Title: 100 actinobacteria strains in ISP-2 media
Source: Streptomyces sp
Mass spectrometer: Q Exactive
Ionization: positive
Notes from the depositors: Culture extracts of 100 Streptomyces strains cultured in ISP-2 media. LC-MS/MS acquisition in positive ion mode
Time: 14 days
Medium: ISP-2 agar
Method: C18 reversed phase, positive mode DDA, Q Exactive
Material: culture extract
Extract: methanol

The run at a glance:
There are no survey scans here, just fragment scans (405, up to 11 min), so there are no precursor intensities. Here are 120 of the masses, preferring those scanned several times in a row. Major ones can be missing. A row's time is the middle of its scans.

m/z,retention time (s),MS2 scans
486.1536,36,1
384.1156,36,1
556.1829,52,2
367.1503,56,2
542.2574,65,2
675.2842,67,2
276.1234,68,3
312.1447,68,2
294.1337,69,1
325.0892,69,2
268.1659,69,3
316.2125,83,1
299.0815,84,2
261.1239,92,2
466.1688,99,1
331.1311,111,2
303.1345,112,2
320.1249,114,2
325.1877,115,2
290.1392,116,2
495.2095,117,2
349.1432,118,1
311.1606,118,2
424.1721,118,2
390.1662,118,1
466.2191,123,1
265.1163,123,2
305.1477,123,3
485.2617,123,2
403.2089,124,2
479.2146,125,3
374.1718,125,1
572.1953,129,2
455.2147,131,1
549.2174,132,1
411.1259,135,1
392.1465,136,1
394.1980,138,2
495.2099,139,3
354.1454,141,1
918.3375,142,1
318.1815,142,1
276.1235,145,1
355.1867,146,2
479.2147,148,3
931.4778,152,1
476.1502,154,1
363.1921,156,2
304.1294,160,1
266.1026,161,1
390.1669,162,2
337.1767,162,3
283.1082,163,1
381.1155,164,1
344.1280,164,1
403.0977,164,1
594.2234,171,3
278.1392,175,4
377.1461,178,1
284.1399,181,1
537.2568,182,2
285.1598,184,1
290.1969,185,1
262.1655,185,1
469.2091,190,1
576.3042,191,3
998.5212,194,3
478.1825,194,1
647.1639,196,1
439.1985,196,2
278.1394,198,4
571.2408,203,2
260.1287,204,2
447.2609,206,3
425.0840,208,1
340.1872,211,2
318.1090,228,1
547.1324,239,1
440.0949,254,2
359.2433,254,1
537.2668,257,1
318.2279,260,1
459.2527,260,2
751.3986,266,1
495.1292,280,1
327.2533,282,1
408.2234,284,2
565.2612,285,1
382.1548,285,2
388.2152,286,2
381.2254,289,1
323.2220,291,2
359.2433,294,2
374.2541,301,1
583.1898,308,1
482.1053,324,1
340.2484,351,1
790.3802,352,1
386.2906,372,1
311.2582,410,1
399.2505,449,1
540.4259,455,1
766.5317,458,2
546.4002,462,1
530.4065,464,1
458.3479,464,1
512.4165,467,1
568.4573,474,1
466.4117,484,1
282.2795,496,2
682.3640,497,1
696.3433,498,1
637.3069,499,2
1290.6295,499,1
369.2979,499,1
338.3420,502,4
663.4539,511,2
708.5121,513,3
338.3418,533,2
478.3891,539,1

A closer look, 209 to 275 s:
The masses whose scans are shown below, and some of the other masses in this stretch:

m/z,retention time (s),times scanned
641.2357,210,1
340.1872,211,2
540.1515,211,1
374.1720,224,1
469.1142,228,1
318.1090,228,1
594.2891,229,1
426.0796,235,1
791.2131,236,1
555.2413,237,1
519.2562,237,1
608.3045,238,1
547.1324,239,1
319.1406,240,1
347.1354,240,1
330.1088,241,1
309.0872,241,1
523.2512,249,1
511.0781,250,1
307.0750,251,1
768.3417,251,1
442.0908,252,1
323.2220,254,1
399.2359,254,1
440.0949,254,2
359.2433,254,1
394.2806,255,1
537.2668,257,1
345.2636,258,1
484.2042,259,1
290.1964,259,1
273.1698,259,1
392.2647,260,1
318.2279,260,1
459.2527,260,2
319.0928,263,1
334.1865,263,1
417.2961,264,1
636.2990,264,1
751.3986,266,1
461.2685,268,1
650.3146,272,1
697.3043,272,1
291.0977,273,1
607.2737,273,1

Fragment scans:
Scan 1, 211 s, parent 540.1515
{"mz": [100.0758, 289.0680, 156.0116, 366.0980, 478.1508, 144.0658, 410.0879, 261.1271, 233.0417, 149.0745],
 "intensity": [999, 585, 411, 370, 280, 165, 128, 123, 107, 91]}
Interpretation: Small ions: 144.0658 C6H10NO3+, 100.0758 C5H10NO+. No formula scored well. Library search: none.

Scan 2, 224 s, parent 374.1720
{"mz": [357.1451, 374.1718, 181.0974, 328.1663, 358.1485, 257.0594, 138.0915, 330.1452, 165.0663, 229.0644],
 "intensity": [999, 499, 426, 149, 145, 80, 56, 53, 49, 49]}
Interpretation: Composition C19H24N3O5+; not identified further.
Annotated peaks: 374.1718: precursor; 357.1451: C19H21N2O5+; 330.1452: C17H20N3O4+; 328.1663: C18H22N3O3+; 229.0644: C17H9O+; 181.0974: C9H13N2O2+; 165.0663: C8H9N2O2+; 138.0915: C8H12NO+

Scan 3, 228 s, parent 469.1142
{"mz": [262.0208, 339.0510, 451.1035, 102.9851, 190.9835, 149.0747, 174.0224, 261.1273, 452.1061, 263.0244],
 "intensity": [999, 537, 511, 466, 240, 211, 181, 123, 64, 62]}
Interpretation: Losses from the precursor: H2O to 451.1035. Tentative formulas, best first: C20H20F3N4O4S+ 0.19. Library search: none.

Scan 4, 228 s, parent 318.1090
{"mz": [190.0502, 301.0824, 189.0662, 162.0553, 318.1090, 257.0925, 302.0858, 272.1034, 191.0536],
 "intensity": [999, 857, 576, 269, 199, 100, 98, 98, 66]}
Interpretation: [M+H]+ of C15H15N3O5; best candidate, uncertain: NC(=O)CCC(NC(=O)c1nc2ccccc2cc1O)C(=O)O. Class: Carboxylic acids and derivatives.
Structure candidates for C15H15N3O5 [M+H]+, most likely first: NC(=O)CCC(NC(=O)c1nc2ccccc2cc1O)C(=O)O, p=64%; NC(=O)CCC(NC(=O)c1cc(O)c2ccccc2n1)C(=O)O (in silico), p=3%; something else, p=33%
Annotated peaks: 318.1090: precursor; 301.0824: C15H13N2O5+; 272.1034: C14H14N3O3+; 257.0925: C14H13N2O3+; 190.0502: C10H8NO3+; 189.0662: C10H9N2O2+; 162.0553: C9H8NO2+

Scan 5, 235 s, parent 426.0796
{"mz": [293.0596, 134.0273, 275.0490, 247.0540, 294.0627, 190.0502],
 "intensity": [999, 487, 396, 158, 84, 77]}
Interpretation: Tentative formulas, best first: C17H20N3O6S2+ 0.20. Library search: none.

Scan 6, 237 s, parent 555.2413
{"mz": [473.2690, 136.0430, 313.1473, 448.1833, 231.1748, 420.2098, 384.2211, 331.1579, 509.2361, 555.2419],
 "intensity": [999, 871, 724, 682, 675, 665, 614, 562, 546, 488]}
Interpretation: Losses from the precursor: CH2O2 to 509.2361. No formula scored well. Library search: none.

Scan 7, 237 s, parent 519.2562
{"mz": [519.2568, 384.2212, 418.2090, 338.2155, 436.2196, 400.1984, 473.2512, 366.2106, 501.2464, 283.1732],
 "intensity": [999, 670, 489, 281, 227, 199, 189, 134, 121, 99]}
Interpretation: Losses from the precursor: H2O to 501.2464, CH2O2 to 473.2512. Tentative formulas, best first: C24H43N2O6S2+ 0.40. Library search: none.

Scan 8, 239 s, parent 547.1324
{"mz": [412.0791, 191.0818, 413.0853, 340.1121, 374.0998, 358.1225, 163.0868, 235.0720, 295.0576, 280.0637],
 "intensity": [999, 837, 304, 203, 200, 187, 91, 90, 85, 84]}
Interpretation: Tentative formulas, best first: C20H27N4O12S+ 0.10. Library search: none.

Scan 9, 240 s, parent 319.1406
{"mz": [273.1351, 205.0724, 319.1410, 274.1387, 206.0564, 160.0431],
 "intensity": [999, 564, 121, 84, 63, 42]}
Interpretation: Ion C15H19N4O4+, likely [M+H]+ of C15H18N4O4; structure open.
Structure candidates for C15H18N4O4 [M+H]+, most likely first: CCC(C)C(NC(=O)c1ccc2nc(C)[nH]c(=O)c2n1)C(=O)O (in silico), p=15%; something else, p=85%
Annotated peaks: 319.1410: precursor; 273.1351: C14H17N4O2+; 206.0564: C9H8N3O3+; 205.0724: C9H9N4O2+

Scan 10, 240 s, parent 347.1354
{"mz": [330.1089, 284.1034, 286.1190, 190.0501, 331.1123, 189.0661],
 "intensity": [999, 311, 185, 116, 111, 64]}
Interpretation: Ion C16H19N4O5+, likely [M+H]+ of C16H18N4O5; structure open.
Structure candidates for C16H18N4O5 [M+H]+, most likely first: NC(=O)NCCCC(NC(=O)c1nc2ccccc2cc1O)C(=O)O (in silico), p=20%; NC(=O)NCCCC(NC(=O)c1cc(=O)c2ccccc2[nH]1)C(=O)O (in silico), p=4%; something else, p=76%
Annotated peaks: 330.1089: C16H16N3O5+; 286.1190: C15H16N3O3+; 284.1034: C15H14N3O3+; 190.0501: C10H8NO3+; 189.0661: C10H9N2O2+

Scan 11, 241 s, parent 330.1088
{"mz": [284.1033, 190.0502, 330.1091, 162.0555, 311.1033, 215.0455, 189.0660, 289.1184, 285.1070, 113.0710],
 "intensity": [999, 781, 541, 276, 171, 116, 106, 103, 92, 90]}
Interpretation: Appears at about the same time as scan 10, and together they fit one molecule, C16H18N4O5, as [M+H]+ there and [M+H-NH3]+ here. So this ion is probably C16H16N3O5+.
Annotated peaks: 330.1091: precursor; 284.1033: C15H14N3O3+; 215.0455: C11H7N2O3+; 190.0502: C10H8NO3+; 189.0660: C10H9N2O2+; 162.0555: C9H8NO2+; 113.0710: C5H9N2O+

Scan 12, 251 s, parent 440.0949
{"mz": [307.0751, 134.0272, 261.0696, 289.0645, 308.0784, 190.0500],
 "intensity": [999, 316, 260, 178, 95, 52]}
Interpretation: Tentative formulas, best first: C18H22N3O6S2+ 0.57. The first would be C18H21N3O6S2 as [M+H]+. If C18H22N3O6S2+: fragments: 307.0751 C14H15N2O4S+, 289.0645 C14H13N2O3S+, 261.0696 C13H13N2O2S+, 190.0500 C10H8NO3+, 134.0272 C4H8NO2S+. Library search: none.

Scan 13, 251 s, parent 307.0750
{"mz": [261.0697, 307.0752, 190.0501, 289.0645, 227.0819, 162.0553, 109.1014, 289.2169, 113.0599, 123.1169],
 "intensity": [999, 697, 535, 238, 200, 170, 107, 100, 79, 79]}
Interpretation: Composition C14H15N2O4S+; not identified further.
Annotated peaks: 307.0752: precursor; 289.0645: C14H13N2O3S+; 261.0697: C13H13N2O2S+; 227.0819: C13H11N2O2+; 190.0501: C10H8NO3+; 162.0553: C9H8NO2+; 113.0599: C6H9O2+

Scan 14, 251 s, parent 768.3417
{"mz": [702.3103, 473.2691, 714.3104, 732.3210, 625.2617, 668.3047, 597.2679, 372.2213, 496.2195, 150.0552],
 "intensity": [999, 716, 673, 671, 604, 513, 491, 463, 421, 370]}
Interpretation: Losses from the precursor: 2 H2O to 732.3210, 3 H2O to 714.3104. No formula scored well. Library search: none.

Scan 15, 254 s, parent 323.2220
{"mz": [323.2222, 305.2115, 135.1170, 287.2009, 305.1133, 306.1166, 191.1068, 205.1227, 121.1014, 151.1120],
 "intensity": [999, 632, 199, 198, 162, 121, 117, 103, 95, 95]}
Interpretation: Composition C19H31O4+; not identified further.
Annotated peaks: 323.2222: precursor; 305.2115: C19H29O3+; 287.2009: C19H27O2+; 205.1227: C13H17O2+; 191.1068: C12H15O2+; 151.1120: C10H15O+; 135.1170: C10H15+; 121.1014: C9H13+

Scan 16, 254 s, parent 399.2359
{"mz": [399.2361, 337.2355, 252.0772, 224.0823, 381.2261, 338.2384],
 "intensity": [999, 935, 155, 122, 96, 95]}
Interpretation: Losses from the precursor: H2O to 381.2261. No formula scored well. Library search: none.

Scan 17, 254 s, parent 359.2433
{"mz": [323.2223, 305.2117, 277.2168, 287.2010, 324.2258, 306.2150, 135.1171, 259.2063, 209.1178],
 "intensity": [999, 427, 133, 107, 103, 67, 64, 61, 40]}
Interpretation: Ion C19H35O6+, likely [M+H]+ of C19H34O6; structure open.
Annotated peaks: 323.2223: C19H31O4+; 305.2117: C19H29O3+; 287.2010: C19H27O2+; 277.2168: C18H29O2+; 259.2063: C18H27O+; 135.1171: C10H15+

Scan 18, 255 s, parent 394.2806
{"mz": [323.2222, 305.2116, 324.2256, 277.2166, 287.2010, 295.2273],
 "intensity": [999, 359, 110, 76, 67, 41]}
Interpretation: Tentative composition C19H40NO7+.
Annotated peaks: 323.2222: C19H31O4+; 305.2116: C19H29O3+; 295.2273: C18H31O3+; 277.2166: C18H29O2+

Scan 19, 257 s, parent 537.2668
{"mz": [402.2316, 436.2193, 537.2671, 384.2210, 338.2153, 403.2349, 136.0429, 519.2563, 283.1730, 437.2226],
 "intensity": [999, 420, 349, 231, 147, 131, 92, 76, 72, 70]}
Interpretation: Tentative formulas, best first: C24H45N2O7S2+ 0.08. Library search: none.

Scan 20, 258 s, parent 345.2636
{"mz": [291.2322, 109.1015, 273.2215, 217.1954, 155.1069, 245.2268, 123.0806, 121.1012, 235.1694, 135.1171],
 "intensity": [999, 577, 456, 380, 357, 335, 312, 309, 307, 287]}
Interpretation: Ion C19H37O5+, likely [M+H]+ of C19H36O5; structure open.
Annotated peaks: 291.2322: C19H31O2+; 273.2215: C19H29O+; 245.2268: C18H29+; 217.1954: C16H25+; 155.1069: C9H15O2+; 135.1171: C10H15+; 123.0806: C8H11O+; 121.1012: C9H13+; 109.1015: C8H13+

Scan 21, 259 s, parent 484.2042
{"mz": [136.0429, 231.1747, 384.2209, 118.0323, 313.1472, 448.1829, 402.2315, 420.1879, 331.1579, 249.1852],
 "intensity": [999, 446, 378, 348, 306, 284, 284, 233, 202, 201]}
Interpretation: Losses from the precursor: 2 H2O to 448.1829, CH2O2 + H2O to 420.1879. No formula scored well. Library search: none.

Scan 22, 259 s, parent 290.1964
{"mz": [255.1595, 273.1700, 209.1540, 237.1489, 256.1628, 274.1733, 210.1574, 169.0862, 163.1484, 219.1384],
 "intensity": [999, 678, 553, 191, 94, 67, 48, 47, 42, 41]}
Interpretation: Composition C14H28NO5+; not identified further.
Annotated peaks: 273.1700: C14H25O5+; 255.1595: C14H23O4+; 237.1489: C14H21O3+; 219.1384: C14H19O2+; 209.1540: C13H21O2+; 163.1484: C12H19+

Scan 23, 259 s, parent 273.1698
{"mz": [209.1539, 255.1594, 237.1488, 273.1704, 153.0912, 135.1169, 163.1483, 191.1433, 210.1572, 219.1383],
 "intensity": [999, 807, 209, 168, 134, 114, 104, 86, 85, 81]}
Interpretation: Composition C14H25O5+; not identified further.
Annotated peaks: 273.1704: precursor; 255.1594: C14H23O4+; 237.1488: C14H21O3+; 219.1383: C14H19O2+; 209.1539: C13H21O2+; 191.1433: C13H19O+; 163.1483: C12H19+; 153.0912: C9H13O2+; 135.1169: C10H15+

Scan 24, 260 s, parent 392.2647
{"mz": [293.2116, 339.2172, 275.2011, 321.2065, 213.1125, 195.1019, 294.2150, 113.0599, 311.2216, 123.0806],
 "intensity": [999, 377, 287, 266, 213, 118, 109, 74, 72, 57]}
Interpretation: Tentative composition C19H38NO7+.
Annotated peaks: 339.2172: C19H31O5+; 321.2065: C19H29O4+; 311.2216: C18H31O4+; 293.2116: C18H29O3+; 275.2011: C18H27O2+; 213.1125: C11H17O4+; 195.1019: C11H15O3+; 123.0806: C8H11O+; 113.0599: C6H9O2+

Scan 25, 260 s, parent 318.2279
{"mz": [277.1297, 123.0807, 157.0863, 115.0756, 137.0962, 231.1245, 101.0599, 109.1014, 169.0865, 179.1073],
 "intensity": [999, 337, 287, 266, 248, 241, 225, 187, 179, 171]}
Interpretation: Small ions: 157.0863 C8H13O3+, 115.0756 C6H11O2+, 109.1014 C8H13+, 101.0599 C5H9O2+. No formula scored well. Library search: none.

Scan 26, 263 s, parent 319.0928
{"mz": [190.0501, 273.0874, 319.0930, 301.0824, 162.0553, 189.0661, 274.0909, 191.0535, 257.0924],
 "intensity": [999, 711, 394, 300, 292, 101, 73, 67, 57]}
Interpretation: Ion C15H15N2O6+, likely [M+H]+ of C15H14N2O6; structure open.
Structure candidates for C15H14N2O6 [M+H]+, most likely first: O=C(O)CCC(NC(=O)c1nc2ccccc2cc1O)C(=O)O (in silico), p=21%; 2-[(4-oxo-1H-quinoline-2-carbonyl)amino]pentanedioic acid, O=C(O)CCC(NC(=O)c1cc(=O)c2ccccc2[nH]1)C(=O)O, p=6%; something else, p=73%
Annotated peaks: 319.0930: precursor; 301.0824: C15H13N2O5+; 273.0874: C14H13N2O4+; 257.0924: C14H13N2O3+; 190.0501: C10H8NO3+; 189.0661: C10H9N2O2+; 162.0553: C9H8NO2+

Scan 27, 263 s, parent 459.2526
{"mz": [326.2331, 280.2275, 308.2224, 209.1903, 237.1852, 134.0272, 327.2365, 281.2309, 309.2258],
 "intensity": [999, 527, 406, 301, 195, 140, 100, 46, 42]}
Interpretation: Tentative formulas, best first: C22H39N2O6S+ 0.51. The first would be C22H38N2O6S as [M+H]+. If C22H39N2O6S+: peaks explained: 326.2331 C18H32NO4+, 308.2224 C18H30NO3+, 280.2275 C17H30NO2+, 237.1852 C15H25O2+, 209.1903 C14H25O+, 134.0272 C4H8NO2S+. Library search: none.

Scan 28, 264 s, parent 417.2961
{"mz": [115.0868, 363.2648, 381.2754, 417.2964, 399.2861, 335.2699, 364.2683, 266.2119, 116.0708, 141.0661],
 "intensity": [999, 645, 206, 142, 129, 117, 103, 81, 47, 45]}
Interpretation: Ion C21H41N2O6+, likely [M+H]+ of C21H40N2O6; structure open.
Annotated peaks: 417.2964: precursor; 399.2861: C21H39N2O5+; 381.2754: C21H37N2O4+; 363.2648: C21H35N2O3+; 335.2699: C20H35N2O2+; 266.2119: C16H28NO2+; 141.0661: C6H9N2O2+; 116.0708: C5H10NO2+; 115.0868: C5H11N2O+

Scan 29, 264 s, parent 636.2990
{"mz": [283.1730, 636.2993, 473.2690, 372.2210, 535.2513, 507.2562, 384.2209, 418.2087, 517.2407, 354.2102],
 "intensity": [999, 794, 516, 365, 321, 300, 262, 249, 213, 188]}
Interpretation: Losses from the precursor: C5H7NO3 to 507.2562. No formula scored well. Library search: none.

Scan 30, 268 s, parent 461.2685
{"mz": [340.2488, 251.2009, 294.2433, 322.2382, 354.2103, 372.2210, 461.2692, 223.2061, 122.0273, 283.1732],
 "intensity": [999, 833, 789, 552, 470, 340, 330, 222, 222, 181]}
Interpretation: Tentative composition C22H41N2O6S+.
Annotated peaks: 461.2692: precursor; 372.2210: C19H34NO4S+; 354.2103: C19H32NO3S+; 340.2488: C19H34NO4+; 322.2382: C19H32NO3+; 294.2433: C18H32NO2+; 283.1732: C16H27O2S+; 251.2009: C16H27O2+; 223.2061: C15H27O+; 122.0273: C3H8NO2S+

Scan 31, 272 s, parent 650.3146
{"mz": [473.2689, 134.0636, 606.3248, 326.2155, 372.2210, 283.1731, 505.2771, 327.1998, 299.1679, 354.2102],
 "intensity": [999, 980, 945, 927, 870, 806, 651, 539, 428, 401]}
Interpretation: Losses from the precursor: CO2 to 606.3248. No formula scored well. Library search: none.

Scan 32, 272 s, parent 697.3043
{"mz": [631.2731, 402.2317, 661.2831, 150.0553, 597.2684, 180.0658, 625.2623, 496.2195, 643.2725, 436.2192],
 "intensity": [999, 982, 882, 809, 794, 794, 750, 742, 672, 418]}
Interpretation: Losses from the precursor: 2 H2O to 661.2831, 3 H2O to 643.2725. No formula scored well. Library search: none.

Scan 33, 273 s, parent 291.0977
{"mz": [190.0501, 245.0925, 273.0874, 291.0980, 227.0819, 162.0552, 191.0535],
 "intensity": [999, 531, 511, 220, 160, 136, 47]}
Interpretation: Ion C14H15N2O5+, likely [M+H]+ of C14H14N2O5; structure open.
Structure candidates for C14H14N2O5 [M+H]+, most likely first: CC(O)C(NC(=O)c1nc2ccccc2cc1O)C(=O)O (in silico), p=20%; CC(O)C(N=Cc1nc(-c2ccccc2)oc1O)C(=O)O, p=7%; something else, p=73%
Annotated peaks: 291.0980: precursor; 273.0874: C14H13N2O4+; 245.0925: C13H13N2O3+; 227.0819: C13H11N2O2+; 190.0501: C10H8NO3+; 162.0552: C9H8NO2+

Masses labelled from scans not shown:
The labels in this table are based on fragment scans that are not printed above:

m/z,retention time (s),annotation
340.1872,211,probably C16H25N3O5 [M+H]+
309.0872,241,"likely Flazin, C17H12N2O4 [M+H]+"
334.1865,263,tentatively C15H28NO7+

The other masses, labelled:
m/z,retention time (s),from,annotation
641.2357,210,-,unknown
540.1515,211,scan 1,unknown
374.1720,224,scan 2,C19H24N3O5+
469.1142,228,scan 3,unknown
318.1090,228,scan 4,"tentatively NC(=O)CCC(NC(=O)c1nc2ccccc2cc1O)C(=O)O, C15H15N3O5 [M+H]+"
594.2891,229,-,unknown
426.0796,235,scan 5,unknown
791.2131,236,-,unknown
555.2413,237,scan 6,unknown
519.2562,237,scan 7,unknown
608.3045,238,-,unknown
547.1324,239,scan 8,unknown
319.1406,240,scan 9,probably C15H18N4O4 [M+H]+
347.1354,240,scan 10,probably C16H18N4O5 [M+H]+
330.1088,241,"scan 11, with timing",probably [M+H-NH3]+ of the molecule that gives 347.1354 (C16H18N4O5)
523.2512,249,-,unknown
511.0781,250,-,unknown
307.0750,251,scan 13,C14H15N2O4S+
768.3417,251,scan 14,unknown
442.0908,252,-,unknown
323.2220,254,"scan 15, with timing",probably [M+H-2H2O]+ of the molecule that gives 359.2433 (C19H34O6)
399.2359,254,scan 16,unknown
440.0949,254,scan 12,unknown
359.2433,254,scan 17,probably C19H34O6 [M+H]+
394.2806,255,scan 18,tentatively C19H40NO7+
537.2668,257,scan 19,unknown
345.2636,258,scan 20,probably C19H36O5 [M+H]+
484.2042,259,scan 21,unknown
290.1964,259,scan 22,C14H28NO5+
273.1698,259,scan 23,C14H25O5+
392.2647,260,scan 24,tentatively C19H38NO7+
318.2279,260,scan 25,unknown
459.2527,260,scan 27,unknown
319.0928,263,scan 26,probably C15H14N2O6 [M+H]+
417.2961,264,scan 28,probably C21H40N2O6 [M+H]+
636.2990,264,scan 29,unknown
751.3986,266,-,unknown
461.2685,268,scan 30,tentatively C22H41N2O6S+
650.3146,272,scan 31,unknown
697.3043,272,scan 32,unknown
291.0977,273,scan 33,probably C14H14N2O5 [M+H]+
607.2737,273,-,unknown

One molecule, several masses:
- At 240 s, 2 masses probably come from one molecule, C16H18N4O5: 347.1354 [M+H]+ and 330.1088 [M+H-NH3]+.
- At 254 s, 2 masses probably come from one molecule, C19H34O6: 359.2433 [M+H]+ and 323.2220 [M+H-2H2O]+.